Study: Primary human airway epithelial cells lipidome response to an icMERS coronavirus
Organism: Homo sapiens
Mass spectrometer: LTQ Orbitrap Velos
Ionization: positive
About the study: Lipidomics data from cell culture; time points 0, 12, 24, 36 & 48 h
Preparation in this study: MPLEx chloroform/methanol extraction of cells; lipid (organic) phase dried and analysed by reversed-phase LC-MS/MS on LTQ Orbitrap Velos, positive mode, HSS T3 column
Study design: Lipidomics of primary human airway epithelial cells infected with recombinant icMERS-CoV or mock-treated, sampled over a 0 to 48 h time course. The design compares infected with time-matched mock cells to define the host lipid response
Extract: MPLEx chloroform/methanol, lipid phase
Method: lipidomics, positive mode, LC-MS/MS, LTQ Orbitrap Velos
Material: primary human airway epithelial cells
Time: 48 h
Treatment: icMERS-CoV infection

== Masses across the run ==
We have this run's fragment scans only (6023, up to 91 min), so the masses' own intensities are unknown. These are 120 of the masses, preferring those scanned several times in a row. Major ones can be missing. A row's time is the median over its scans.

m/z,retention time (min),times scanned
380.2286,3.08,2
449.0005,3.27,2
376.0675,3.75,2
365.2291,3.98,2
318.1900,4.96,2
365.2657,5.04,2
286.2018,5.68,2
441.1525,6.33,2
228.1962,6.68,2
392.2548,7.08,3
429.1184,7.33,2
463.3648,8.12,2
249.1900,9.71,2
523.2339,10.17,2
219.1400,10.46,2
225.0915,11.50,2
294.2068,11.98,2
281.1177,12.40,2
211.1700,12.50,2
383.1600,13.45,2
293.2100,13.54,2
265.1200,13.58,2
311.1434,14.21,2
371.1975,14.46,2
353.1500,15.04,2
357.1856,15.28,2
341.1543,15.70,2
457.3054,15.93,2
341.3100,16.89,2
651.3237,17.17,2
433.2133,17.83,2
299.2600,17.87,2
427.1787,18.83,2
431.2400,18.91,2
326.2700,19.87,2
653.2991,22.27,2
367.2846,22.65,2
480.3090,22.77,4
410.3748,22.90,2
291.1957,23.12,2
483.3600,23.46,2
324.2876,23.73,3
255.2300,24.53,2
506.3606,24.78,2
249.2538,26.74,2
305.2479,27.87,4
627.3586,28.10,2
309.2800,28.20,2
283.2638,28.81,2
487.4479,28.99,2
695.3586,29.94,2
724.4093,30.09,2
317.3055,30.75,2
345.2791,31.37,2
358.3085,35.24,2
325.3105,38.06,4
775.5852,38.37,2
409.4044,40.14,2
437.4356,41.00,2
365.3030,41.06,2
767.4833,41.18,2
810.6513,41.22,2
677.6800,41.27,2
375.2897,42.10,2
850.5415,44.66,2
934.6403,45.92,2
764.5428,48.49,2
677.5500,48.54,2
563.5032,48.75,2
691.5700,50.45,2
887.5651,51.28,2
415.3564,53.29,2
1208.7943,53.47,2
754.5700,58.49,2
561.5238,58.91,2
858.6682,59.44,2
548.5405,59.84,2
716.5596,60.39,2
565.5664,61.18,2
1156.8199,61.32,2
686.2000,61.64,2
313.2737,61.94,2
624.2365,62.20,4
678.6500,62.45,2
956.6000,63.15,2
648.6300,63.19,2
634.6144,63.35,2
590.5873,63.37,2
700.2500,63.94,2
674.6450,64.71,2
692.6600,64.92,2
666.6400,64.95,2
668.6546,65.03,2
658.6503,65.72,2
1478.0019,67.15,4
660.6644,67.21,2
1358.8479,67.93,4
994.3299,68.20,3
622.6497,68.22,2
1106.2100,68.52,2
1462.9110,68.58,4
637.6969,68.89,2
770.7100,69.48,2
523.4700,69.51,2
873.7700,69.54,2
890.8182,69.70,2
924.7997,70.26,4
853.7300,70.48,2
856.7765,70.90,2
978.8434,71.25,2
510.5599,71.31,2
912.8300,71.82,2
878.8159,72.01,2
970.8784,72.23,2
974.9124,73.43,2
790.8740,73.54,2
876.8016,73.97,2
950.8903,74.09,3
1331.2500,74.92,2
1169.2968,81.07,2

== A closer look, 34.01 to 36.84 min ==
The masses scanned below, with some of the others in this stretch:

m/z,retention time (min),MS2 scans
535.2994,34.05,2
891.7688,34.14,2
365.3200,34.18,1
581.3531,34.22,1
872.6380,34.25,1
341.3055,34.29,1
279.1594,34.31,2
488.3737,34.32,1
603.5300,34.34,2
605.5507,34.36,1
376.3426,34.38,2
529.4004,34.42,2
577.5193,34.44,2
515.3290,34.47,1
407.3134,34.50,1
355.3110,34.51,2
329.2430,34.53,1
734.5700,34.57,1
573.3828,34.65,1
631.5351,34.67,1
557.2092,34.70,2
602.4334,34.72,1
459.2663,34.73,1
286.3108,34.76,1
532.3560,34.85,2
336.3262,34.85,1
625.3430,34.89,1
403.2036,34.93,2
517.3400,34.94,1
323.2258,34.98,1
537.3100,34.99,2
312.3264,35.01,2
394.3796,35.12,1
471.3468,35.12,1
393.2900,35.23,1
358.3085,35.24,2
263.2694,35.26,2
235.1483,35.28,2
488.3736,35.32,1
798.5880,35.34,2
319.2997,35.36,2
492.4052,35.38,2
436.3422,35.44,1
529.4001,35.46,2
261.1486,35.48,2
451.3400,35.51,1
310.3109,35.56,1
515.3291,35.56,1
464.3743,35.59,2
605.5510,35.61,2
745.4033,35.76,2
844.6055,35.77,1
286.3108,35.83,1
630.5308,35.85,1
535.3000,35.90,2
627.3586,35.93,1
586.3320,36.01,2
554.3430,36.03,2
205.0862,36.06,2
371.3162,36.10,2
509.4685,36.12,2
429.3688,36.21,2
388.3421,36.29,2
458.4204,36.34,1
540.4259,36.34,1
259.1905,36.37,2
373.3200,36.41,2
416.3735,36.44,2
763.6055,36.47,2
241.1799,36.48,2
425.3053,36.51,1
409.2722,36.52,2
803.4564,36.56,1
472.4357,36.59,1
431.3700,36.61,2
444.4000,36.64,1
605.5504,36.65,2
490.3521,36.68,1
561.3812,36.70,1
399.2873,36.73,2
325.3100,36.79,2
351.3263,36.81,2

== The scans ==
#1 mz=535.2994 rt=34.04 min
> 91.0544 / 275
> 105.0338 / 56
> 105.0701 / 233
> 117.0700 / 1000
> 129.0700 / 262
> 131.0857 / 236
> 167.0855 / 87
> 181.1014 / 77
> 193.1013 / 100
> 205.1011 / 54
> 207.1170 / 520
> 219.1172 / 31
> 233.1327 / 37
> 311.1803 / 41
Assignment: Low-mass fragments fit 131.0857 C10H11+, 129.0700 C10H9+, 117.0700 C9H9+, 105.0701 C8H9+, 91.0544 C7H7+. Formula candidates: C40H39O+ 0.26. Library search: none.

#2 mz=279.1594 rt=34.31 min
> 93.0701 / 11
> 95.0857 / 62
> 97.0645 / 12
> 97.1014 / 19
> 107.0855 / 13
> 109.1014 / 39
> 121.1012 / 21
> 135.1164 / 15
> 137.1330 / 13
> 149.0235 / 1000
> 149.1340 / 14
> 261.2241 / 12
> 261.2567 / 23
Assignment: Ion C16H23O4+, likely [M+H]+ of C16H22O4; structure open. Class: Benzene and substituted derivatives.
Peak formulas, by exact mass:
149.0235: C8H5O3+
95.0857: C7H11+

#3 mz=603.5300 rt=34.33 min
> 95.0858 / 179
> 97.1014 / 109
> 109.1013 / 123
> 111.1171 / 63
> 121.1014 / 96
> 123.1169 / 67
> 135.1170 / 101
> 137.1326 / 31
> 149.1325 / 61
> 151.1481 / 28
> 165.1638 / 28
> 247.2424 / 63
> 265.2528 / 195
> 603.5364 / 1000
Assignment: Ion C39H71O4+, likely [M+H-H2O]+ of C39H72O5; structure open. Class: Glycerolipids.
Peak formulas, by exact mass:
603.5364: C39H71O4+ (precursor)
265.2528: C18H33O+
247.2424: C18H31+
165.1638: C12H21+
151.1481: C11H19+
149.1325: C11H17+
137.1326: C10H17+
135.1170: C10H15+
123.1169: C9H15+
121.1014: C9H13+
111.1171: C8H15+
109.1013: C8H13+
97.1014: C7H13+
95.0858: C7H11+

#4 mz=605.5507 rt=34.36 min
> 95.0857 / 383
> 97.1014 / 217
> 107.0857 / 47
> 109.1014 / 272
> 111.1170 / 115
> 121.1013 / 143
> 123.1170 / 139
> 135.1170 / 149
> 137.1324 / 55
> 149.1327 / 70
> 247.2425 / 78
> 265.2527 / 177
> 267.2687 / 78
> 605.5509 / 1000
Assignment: Composition C39H73O4+; not identified further. Class: Glycerolipids.
Peak formulas, by exact mass:
605.5509: C39H73O4+ (precursor)
267.2687: C18H35O+
265.2527: C18H33O+
247.2425: C18H31+
149.1327: C11H17+
137.1324: C10H17+
135.1170: C10H15+
123.1170: C9H15+
121.1013: C9H13+
111.1170: C8H15+
109.1014: C8H13+
107.0857: C8H11+
97.1014: C7H13+
95.0857: C7H11+

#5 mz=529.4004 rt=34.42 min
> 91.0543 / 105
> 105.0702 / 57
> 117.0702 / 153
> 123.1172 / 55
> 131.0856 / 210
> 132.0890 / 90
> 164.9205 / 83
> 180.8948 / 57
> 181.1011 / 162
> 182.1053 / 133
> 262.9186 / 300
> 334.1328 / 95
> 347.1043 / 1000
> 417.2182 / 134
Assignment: Low-mass fragments fit 131.0856 C10H11+, 123.1172 C9H15+, 117.0702 C9H9+, 105.0702 C8H9+, 91.0543 C7H7+. No formula scored well. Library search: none.

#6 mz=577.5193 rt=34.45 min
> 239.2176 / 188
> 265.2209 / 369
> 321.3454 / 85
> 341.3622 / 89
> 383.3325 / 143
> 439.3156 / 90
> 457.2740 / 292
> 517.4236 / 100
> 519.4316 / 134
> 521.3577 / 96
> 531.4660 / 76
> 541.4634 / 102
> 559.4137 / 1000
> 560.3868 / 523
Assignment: Composition C37H69O4+; not identified further. This scan alone may not settle the call.

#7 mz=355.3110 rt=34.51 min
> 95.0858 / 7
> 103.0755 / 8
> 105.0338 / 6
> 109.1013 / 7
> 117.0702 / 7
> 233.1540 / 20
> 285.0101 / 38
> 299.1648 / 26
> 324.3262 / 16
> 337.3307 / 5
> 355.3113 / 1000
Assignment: Low-mass fragments fit 117.0702 C9H9+, 109.1013 C8H13+, 95.0858 C7H11+. No formula scored well. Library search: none.

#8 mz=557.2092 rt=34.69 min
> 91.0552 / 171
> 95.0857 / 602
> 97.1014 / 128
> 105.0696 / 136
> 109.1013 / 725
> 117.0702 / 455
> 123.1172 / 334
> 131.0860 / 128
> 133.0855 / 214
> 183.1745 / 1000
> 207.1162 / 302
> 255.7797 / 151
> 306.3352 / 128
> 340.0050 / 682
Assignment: Low-mass fragments fit 131.0860 C10H11+, 123.1172 C9H15+, 117.0702 C9H9+, 109.1013 C8H13+, 105.0696 C8H9+, 97.1014 C7H13+, 95.0857 C7H11+, 91.0552 C7H7+. Formula candidates: C23H33N4O12+ 0.08. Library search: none.

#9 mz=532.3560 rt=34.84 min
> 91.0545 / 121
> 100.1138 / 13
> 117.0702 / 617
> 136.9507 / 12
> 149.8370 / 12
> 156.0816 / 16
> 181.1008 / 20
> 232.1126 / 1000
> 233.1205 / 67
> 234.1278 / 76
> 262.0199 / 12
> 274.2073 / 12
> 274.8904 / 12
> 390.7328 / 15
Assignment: Low-mass fragments fit 117.0702 C9H9+, 91.0545 C7H7+. No formula scored well. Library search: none.

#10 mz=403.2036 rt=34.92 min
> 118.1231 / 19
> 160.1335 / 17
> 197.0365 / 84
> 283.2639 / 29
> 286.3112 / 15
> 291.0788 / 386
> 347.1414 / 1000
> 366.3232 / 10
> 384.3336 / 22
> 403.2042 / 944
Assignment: Ion formula probably C23H32O4P+.
Peak formulas, by exact mass:
403.2042: C23H32O4P+ (precursor)
347.1414: C19H24O4P+ loss of C4H8
291.0788: C15H16O4P+
197.0365: C9H10O3P+
Possible structures for C23H31O4P [M+H]+ (probability):
0.29 Cc1cc2c(c(C(C)(C)C)c1)OP(=O)(O)Oc1c(cc(C)cc1C(C)(C)C)C2
0.71 other

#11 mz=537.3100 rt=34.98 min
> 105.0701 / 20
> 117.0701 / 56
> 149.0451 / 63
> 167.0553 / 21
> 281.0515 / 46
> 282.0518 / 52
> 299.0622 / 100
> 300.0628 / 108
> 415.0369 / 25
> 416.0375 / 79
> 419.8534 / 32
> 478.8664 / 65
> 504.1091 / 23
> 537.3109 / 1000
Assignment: Low-mass fragments fit 117.0701 C9H9+, 105.0701 C8H9+. No formula scored well. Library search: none.

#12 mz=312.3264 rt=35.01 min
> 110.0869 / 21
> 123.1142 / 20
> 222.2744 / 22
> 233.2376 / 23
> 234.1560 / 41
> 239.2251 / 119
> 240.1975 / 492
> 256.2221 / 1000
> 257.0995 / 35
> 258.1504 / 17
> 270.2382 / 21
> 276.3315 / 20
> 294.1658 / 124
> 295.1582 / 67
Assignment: Composition C20H42NO+; not identified further. This scan alone may not settle the call.

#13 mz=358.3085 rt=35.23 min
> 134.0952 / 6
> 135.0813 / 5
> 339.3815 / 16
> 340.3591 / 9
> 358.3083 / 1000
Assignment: Ion formula probably C22H41NNaO+. This ion alone may not settle the call.

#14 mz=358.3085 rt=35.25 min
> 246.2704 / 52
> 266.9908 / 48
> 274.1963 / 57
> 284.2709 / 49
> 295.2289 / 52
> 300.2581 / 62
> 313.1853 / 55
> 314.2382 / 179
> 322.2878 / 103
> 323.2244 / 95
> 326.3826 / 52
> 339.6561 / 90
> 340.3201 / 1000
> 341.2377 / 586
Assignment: Ion formula probably C22H41NNaO+. This ion alone may not settle the call.

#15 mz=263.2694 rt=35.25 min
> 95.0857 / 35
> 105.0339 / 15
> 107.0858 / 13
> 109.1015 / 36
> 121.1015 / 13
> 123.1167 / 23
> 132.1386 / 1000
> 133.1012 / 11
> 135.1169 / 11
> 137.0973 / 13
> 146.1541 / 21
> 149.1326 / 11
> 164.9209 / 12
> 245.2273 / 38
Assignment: Ion formula probably C14H35N2O2+.
Peak formulas, by exact mass:
132.1386: C7H18NO+

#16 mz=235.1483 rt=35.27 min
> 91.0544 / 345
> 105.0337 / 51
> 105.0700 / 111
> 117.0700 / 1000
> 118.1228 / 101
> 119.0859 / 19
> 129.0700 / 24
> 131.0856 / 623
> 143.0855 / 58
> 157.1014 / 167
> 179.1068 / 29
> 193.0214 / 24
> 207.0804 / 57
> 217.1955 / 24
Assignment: Composition C18H19+; not identified further.
Peak formulas, by exact mass:
157.1014: C12H13+ loss of C6H6
143.0855: C11H11+ loss of C7H8
131.0856: C10H11+
117.0700: C9H9+
105.0700: C8H9+
91.0544: C7H7+

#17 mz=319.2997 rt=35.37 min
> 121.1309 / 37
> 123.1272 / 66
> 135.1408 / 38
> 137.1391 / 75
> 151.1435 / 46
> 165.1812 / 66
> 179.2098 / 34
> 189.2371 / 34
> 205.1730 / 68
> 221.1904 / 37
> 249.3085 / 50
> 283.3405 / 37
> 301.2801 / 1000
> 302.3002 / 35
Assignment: Composition C22H39O+; not identified further. This scan alone may not settle the call. Much of the strong signal is not assigned to this ion.

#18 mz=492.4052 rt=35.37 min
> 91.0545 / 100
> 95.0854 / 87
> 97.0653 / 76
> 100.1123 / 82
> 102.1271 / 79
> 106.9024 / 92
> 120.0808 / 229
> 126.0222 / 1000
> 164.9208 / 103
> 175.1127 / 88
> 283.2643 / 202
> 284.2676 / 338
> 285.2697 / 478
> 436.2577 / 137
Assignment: Low-mass fragments fit 120.0808 C8H10N+, 102.1271 C6H16N+, 100.1123 C6H14N+, 97.0653 C6H9O+, 95.0854 C7H11+, 91.0545 C7H7+. No formula scored well. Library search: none.

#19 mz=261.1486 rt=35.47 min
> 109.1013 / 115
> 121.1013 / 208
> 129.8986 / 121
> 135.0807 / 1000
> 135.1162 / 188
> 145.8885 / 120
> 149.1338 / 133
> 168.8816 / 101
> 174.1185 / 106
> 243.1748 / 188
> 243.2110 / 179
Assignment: Composition C16H21O3+; not identified further. This scan alone may not settle the call.
Peak formulas, by exact mass:
135.1162: C10H15+
135.0807: C9H11O+
121.1013: C9H13+
109.1013: C8H13+

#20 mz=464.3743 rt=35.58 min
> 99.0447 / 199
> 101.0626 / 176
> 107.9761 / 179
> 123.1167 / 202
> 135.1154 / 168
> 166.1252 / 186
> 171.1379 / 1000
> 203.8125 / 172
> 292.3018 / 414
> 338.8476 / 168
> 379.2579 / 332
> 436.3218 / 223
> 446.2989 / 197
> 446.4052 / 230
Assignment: Ion formula probably C28H50NO4+.

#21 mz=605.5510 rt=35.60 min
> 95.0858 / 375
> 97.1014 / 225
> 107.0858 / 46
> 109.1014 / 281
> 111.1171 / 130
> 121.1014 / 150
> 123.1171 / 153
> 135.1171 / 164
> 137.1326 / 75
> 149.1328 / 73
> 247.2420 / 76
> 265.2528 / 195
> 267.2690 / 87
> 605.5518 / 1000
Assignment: Composition C39H73O4+; not identified further. Class: Glycerolipids.
Peak formulas, by exact mass:
605.5518: C39H73O4+ (precursor)
267.2690: C18H35O+
265.2528: C18H33O+
247.2420: C18H31+
149.1328: C11H17+
137.1326: C10H17+
135.1171: C10H15+
123.1171: C9H15+
121.1014: C9H13+
111.1171: C8H15+
109.1014: C8H13+
107.0858: C8H11+
97.1014: C7H13+
95.0858: C7H11+

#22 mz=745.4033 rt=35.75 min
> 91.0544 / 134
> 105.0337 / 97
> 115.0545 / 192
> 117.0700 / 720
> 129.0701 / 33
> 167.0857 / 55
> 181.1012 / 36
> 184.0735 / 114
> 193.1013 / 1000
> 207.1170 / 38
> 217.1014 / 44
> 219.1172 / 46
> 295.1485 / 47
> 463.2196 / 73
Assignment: Low-mass fragments fit 117.0700 C9H9+, 115.0545 C9H7+, 91.0544 C7H7+. Formula candidates: C37H61O15+ 0.14. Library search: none.

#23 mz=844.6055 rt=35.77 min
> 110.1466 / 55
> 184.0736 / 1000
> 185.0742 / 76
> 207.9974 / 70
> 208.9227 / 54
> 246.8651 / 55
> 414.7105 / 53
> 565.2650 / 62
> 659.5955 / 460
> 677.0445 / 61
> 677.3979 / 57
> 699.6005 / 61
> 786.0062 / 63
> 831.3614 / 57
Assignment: [M+H]+ of PS 40:2, C46H86NO10P (rule-based lipid annotation).
Peak formulas, by exact mass:
659.5955: C43H79O4+

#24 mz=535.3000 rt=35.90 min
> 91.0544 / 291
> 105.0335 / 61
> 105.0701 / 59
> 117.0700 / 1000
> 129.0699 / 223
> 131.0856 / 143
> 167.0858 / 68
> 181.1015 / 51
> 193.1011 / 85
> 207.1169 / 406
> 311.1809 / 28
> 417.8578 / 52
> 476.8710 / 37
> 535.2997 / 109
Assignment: Low-mass fragments fit 131.0856 C10H11+, 129.0699 C10H9+, 117.0700 C9H9+, 105.0701 C8H9+, 91.0544 C7H7+. Formula candidates: C40H39O+ 0.21. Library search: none.

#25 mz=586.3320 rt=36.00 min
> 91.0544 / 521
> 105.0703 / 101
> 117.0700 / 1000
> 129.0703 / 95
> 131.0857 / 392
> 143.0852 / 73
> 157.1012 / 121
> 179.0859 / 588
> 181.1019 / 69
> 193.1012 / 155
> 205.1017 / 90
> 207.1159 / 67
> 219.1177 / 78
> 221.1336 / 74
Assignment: Low-mass fragments fit 157.1012 C12H13+, 143.0852 C11H11+, 131.0857 C10H11+, 129.0703 C10H9+, 117.0700 C9H9+, 105.0703 C8H9+, 91.0544 C7H7+. Formula candidates: C28H48N3O10+ 0.09. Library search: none.

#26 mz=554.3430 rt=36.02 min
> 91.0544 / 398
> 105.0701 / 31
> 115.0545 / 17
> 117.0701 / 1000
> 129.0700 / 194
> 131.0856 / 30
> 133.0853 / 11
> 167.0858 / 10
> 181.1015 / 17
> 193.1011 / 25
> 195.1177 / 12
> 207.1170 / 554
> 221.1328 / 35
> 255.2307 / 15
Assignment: Low-mass fragments fit 129.0700 C10H9+, 117.0701 C9H9+, 91.0544 C7H7+. Formula candidates: C40H44NO+ 0.36; C26H53NO9P+ 0.14; C28H48N3O8+ 0.13. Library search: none.

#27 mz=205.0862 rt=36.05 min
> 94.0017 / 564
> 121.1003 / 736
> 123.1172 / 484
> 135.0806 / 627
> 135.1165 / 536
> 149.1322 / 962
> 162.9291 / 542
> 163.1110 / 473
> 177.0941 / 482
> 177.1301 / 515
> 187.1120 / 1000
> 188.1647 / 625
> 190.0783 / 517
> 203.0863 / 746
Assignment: Ion formula probably C12H13O3+. The call may need more than this one scan.

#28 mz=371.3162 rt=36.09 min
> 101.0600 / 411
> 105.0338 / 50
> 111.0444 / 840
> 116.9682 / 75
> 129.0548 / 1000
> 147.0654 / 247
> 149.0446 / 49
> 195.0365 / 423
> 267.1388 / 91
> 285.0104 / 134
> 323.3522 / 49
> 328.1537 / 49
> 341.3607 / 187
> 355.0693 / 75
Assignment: Likely Di(2-ethylhexyl) adipate, CCCCC(CC)COC(=O)CCCCC(=O)OCC(CC)CCCC (C22H42O4, [M+H]+). Class: Fatty Acyls.
Peak formulas, by exact mass:
147.0654: C6H11O4+
129.0548: C6H9O3+
111.0444: C6H7O2+
105.0338: C7H5O+
101.0600: C5H9O2+
Possible structures for C22H42O4 [M+H]+ (probability):
0.75 Di(2-ethylhexyl) adipate, CCCCC(CC)COC(=O)CCCCC(=O)OCC(CC)CCCC
0.05 Dioctyl adipate, CCCCCCCCOC(=O)CCCCC(=O)OCCCCCCCC
0.20 other

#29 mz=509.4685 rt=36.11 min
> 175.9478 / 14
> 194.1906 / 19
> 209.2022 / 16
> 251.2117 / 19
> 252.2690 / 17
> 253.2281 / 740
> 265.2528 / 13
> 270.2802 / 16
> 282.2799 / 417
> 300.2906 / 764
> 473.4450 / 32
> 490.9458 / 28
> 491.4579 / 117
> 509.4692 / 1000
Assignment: Formula C31H60N2O3 ([M+H]+), rings plus double bonds: 3. No structure assigned.
Peak formulas, by exact mass:
509.4692: C31H61N2O3+ (precursor)
491.4579: C31H59N2O2+ loss of H2O
473.4450: C31H57N2O+ loss of 2 H2O
300.2906: C18H38NO2+
282.2799: C18H36NO+
253.2281: C15H29N2O+

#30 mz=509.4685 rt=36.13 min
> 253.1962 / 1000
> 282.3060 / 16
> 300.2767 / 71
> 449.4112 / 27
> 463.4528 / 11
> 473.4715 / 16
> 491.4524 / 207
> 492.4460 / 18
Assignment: Formula candidates: C31H61N2O3+ 0.84. If right, neutral C31H60N2O3, [M+H]+. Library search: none.

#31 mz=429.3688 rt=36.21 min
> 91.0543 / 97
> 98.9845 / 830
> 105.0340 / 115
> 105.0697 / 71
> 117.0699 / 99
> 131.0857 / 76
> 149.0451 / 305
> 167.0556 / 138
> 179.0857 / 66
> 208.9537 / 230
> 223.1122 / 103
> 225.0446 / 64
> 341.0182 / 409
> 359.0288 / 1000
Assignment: Likely siloxane background ion.

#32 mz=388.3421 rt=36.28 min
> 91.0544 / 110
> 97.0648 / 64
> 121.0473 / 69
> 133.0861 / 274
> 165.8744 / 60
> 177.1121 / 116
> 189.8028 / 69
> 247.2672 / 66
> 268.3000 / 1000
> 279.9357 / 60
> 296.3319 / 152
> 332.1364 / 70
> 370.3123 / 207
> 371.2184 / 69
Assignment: Ion formula probably C22H46NO4+.
Peak formulas, by exact mass:
296.3319: C20H42N+ loss of C2H4O4
268.3000: C18H38N+
97.0648: C6H9O+
91.0544: C7H7+

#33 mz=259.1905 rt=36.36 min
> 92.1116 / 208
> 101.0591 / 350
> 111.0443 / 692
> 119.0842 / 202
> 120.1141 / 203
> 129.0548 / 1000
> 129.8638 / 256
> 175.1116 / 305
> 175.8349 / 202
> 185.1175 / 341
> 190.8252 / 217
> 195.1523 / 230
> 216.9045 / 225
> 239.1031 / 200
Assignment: [M+H]+ of C14H26O4; probably dibutyladipate, CCCCOC(=O)CCCCC(=O)OCCCC or a near isomer. Class: Fatty Acyls.
Peak formulas, by exact mass:
185.1175: C10H17O3+ loss of C4H10O
175.1116: C12H15O+
129.0548: C6H9O3+
111.0443: C6H7O2+
101.0591: C5H9O2+
Possible structures for C14H26O4 [M+H]+ (probability):
0.39 dibutyladipate, CCCCOC(=O)CCCCC(=O)OCCCC
0.12 Diisobutyl adipate, CC(C)COC(=O)CCCCC(=O)OCC(C)C
0.05 1-O-butyl 6-O-(2-methylpropyl) hexanedioate, CCCCOC(=O)CCCCC(=O)OCC(C)C
0.44 other

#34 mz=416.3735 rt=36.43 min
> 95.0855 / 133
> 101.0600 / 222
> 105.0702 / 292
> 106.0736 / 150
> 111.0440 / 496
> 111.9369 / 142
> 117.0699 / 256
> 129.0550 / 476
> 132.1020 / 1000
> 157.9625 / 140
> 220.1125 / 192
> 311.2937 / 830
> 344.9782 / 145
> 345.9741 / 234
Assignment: Composition C24H50NO4+; not identified further.
Peak formulas, by exact mass:
311.2937: C20H39O2+
129.0550: C6H9O3+
117.0699: C9H9+
111.0440: C6H7O2+
105.0702: C8H9+
101.0600: C5H9O2+
95.0855: C7H11+

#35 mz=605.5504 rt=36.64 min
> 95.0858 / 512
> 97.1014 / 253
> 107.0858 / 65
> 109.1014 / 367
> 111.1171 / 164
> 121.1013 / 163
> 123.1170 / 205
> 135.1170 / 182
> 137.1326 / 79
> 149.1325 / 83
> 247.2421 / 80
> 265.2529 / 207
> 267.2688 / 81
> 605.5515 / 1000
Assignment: Ion C39H73O4+, likely [M+H-H2O]+ of C39H74O5; structure open. Class: Glycerolipids.
Peak formulas, by exact mass:
605.5515: C39H73O4+ (precursor)
267.2688: C18H35O+
265.2529: C18H33O+
247.2421: C18H31+
149.1325: C11H17+
137.1326: C10H17+
135.1170: C10H15+
123.1170: C9H15+
121.1013: C9H13+
111.1171: C8H15+
109.1014: C8H13+
107.0858: C8H11+
97.1014: C7H13+
95.0858: C7H11+

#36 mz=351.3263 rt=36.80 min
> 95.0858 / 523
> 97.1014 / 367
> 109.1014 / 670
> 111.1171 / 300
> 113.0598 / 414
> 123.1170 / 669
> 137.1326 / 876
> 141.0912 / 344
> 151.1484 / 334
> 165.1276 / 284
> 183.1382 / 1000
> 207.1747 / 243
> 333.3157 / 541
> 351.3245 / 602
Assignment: Composition C23H43O2+; not identified further.
Peak formulas, by exact mass:
351.3245: C23H43O2+ (precursor)
333.3157: C23H41O+ loss of H2O
207.1747: C14H23O+
183.1382: C11H19O2+
165.1276: C11H17O+
151.1484: C11H19+
141.0912: C8H13O2+
137.1326: C10H17+
123.1170: C9H15+
113.0598: C6H9O2+
111.1171: C8H15+
109.1014: C8H13+
97.1014: C7H13+
95.0858: C7H11+

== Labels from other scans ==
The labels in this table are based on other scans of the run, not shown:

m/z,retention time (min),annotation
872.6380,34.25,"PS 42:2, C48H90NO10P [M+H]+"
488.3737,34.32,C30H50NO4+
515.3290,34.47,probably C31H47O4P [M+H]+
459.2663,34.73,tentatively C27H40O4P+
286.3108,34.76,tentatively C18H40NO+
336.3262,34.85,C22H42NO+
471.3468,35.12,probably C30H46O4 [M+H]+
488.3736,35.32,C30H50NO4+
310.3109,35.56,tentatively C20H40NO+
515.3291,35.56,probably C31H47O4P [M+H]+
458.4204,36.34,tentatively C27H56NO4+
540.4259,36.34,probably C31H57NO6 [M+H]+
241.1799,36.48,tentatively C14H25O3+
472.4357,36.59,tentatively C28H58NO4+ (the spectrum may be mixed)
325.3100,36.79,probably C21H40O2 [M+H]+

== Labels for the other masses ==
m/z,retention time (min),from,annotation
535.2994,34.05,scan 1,not assigned
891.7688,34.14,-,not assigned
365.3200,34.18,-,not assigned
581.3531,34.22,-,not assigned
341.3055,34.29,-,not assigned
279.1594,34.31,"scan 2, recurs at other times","probably C16H22O4 [M+H]+ (perhaps background, or a peak's tail)"
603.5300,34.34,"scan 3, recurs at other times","probably C39H72O5 [M+H-H2O]+ (perhaps background, or a peak's tail)"
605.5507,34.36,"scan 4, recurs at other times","C39H73O4+ (perhaps background, or a peak's tail)"
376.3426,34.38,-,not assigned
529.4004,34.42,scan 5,not assigned
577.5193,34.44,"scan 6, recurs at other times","probably C37H69O4+ (perhaps background, or a peak's tail)"
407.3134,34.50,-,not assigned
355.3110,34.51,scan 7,not assigned
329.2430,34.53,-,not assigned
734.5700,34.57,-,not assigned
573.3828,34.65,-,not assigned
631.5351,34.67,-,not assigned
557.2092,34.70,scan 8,not assigned
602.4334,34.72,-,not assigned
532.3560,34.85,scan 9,not assigned
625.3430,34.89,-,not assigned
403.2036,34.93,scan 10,tentatively C23H32O4P+
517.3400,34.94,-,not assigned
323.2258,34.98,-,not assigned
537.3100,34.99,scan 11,not assigned
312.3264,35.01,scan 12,probably C20H42NO+
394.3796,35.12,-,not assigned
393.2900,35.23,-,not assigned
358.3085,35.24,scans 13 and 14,tentatively C22H41NNaO+
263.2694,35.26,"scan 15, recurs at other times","tentatively C14H35N2O2+ (perhaps background, or a peak's tail)"
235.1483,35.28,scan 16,C18H19+
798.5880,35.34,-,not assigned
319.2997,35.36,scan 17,probably C22H39O+ (the spectrum may be mixed)
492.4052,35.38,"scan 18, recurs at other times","not assigned (perhaps background, or a peak's tail)"
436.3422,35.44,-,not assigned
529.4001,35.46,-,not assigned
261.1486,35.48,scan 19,probably C16H21O3+
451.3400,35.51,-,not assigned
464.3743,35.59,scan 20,tentatively C28H50NO4+
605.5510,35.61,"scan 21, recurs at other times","C39H73O4+ (perhaps background, or a peak's tail)"
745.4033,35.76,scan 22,not assigned
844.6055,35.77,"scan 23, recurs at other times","PS 40:2, C46H86NO10P [M+H]+ (perhaps background, or a peak's tail)"
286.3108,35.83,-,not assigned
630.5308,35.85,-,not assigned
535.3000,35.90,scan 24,not assigned
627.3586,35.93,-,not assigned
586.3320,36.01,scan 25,not assigned
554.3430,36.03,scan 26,not assigned
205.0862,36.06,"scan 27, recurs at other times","tentatively C12H13O3+ (perhaps background, or a peak's tail)"
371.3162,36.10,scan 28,"likely Di(2-ethylhexyl) adipate, C22H42O4 [M+H]+, usually a lab contaminant"
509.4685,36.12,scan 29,probably C31H60N2O3 [M+H]+
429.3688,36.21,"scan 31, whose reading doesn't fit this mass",not assigned
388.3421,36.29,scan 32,tentatively C22H46NO4+
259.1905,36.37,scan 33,"likely dibutyladipate or an isomer, C14H26O4 [M+H]+, usually a lab contaminant"
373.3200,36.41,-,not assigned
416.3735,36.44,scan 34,C24H50NO4+
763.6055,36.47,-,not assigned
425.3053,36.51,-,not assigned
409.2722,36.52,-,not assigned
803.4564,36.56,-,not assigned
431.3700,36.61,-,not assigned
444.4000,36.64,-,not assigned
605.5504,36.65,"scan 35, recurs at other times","probably C39H74O5 [M+H-H2O]+ (perhaps background, or a peak's tail)"
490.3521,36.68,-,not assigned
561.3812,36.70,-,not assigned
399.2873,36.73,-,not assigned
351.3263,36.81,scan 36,C23H43O2+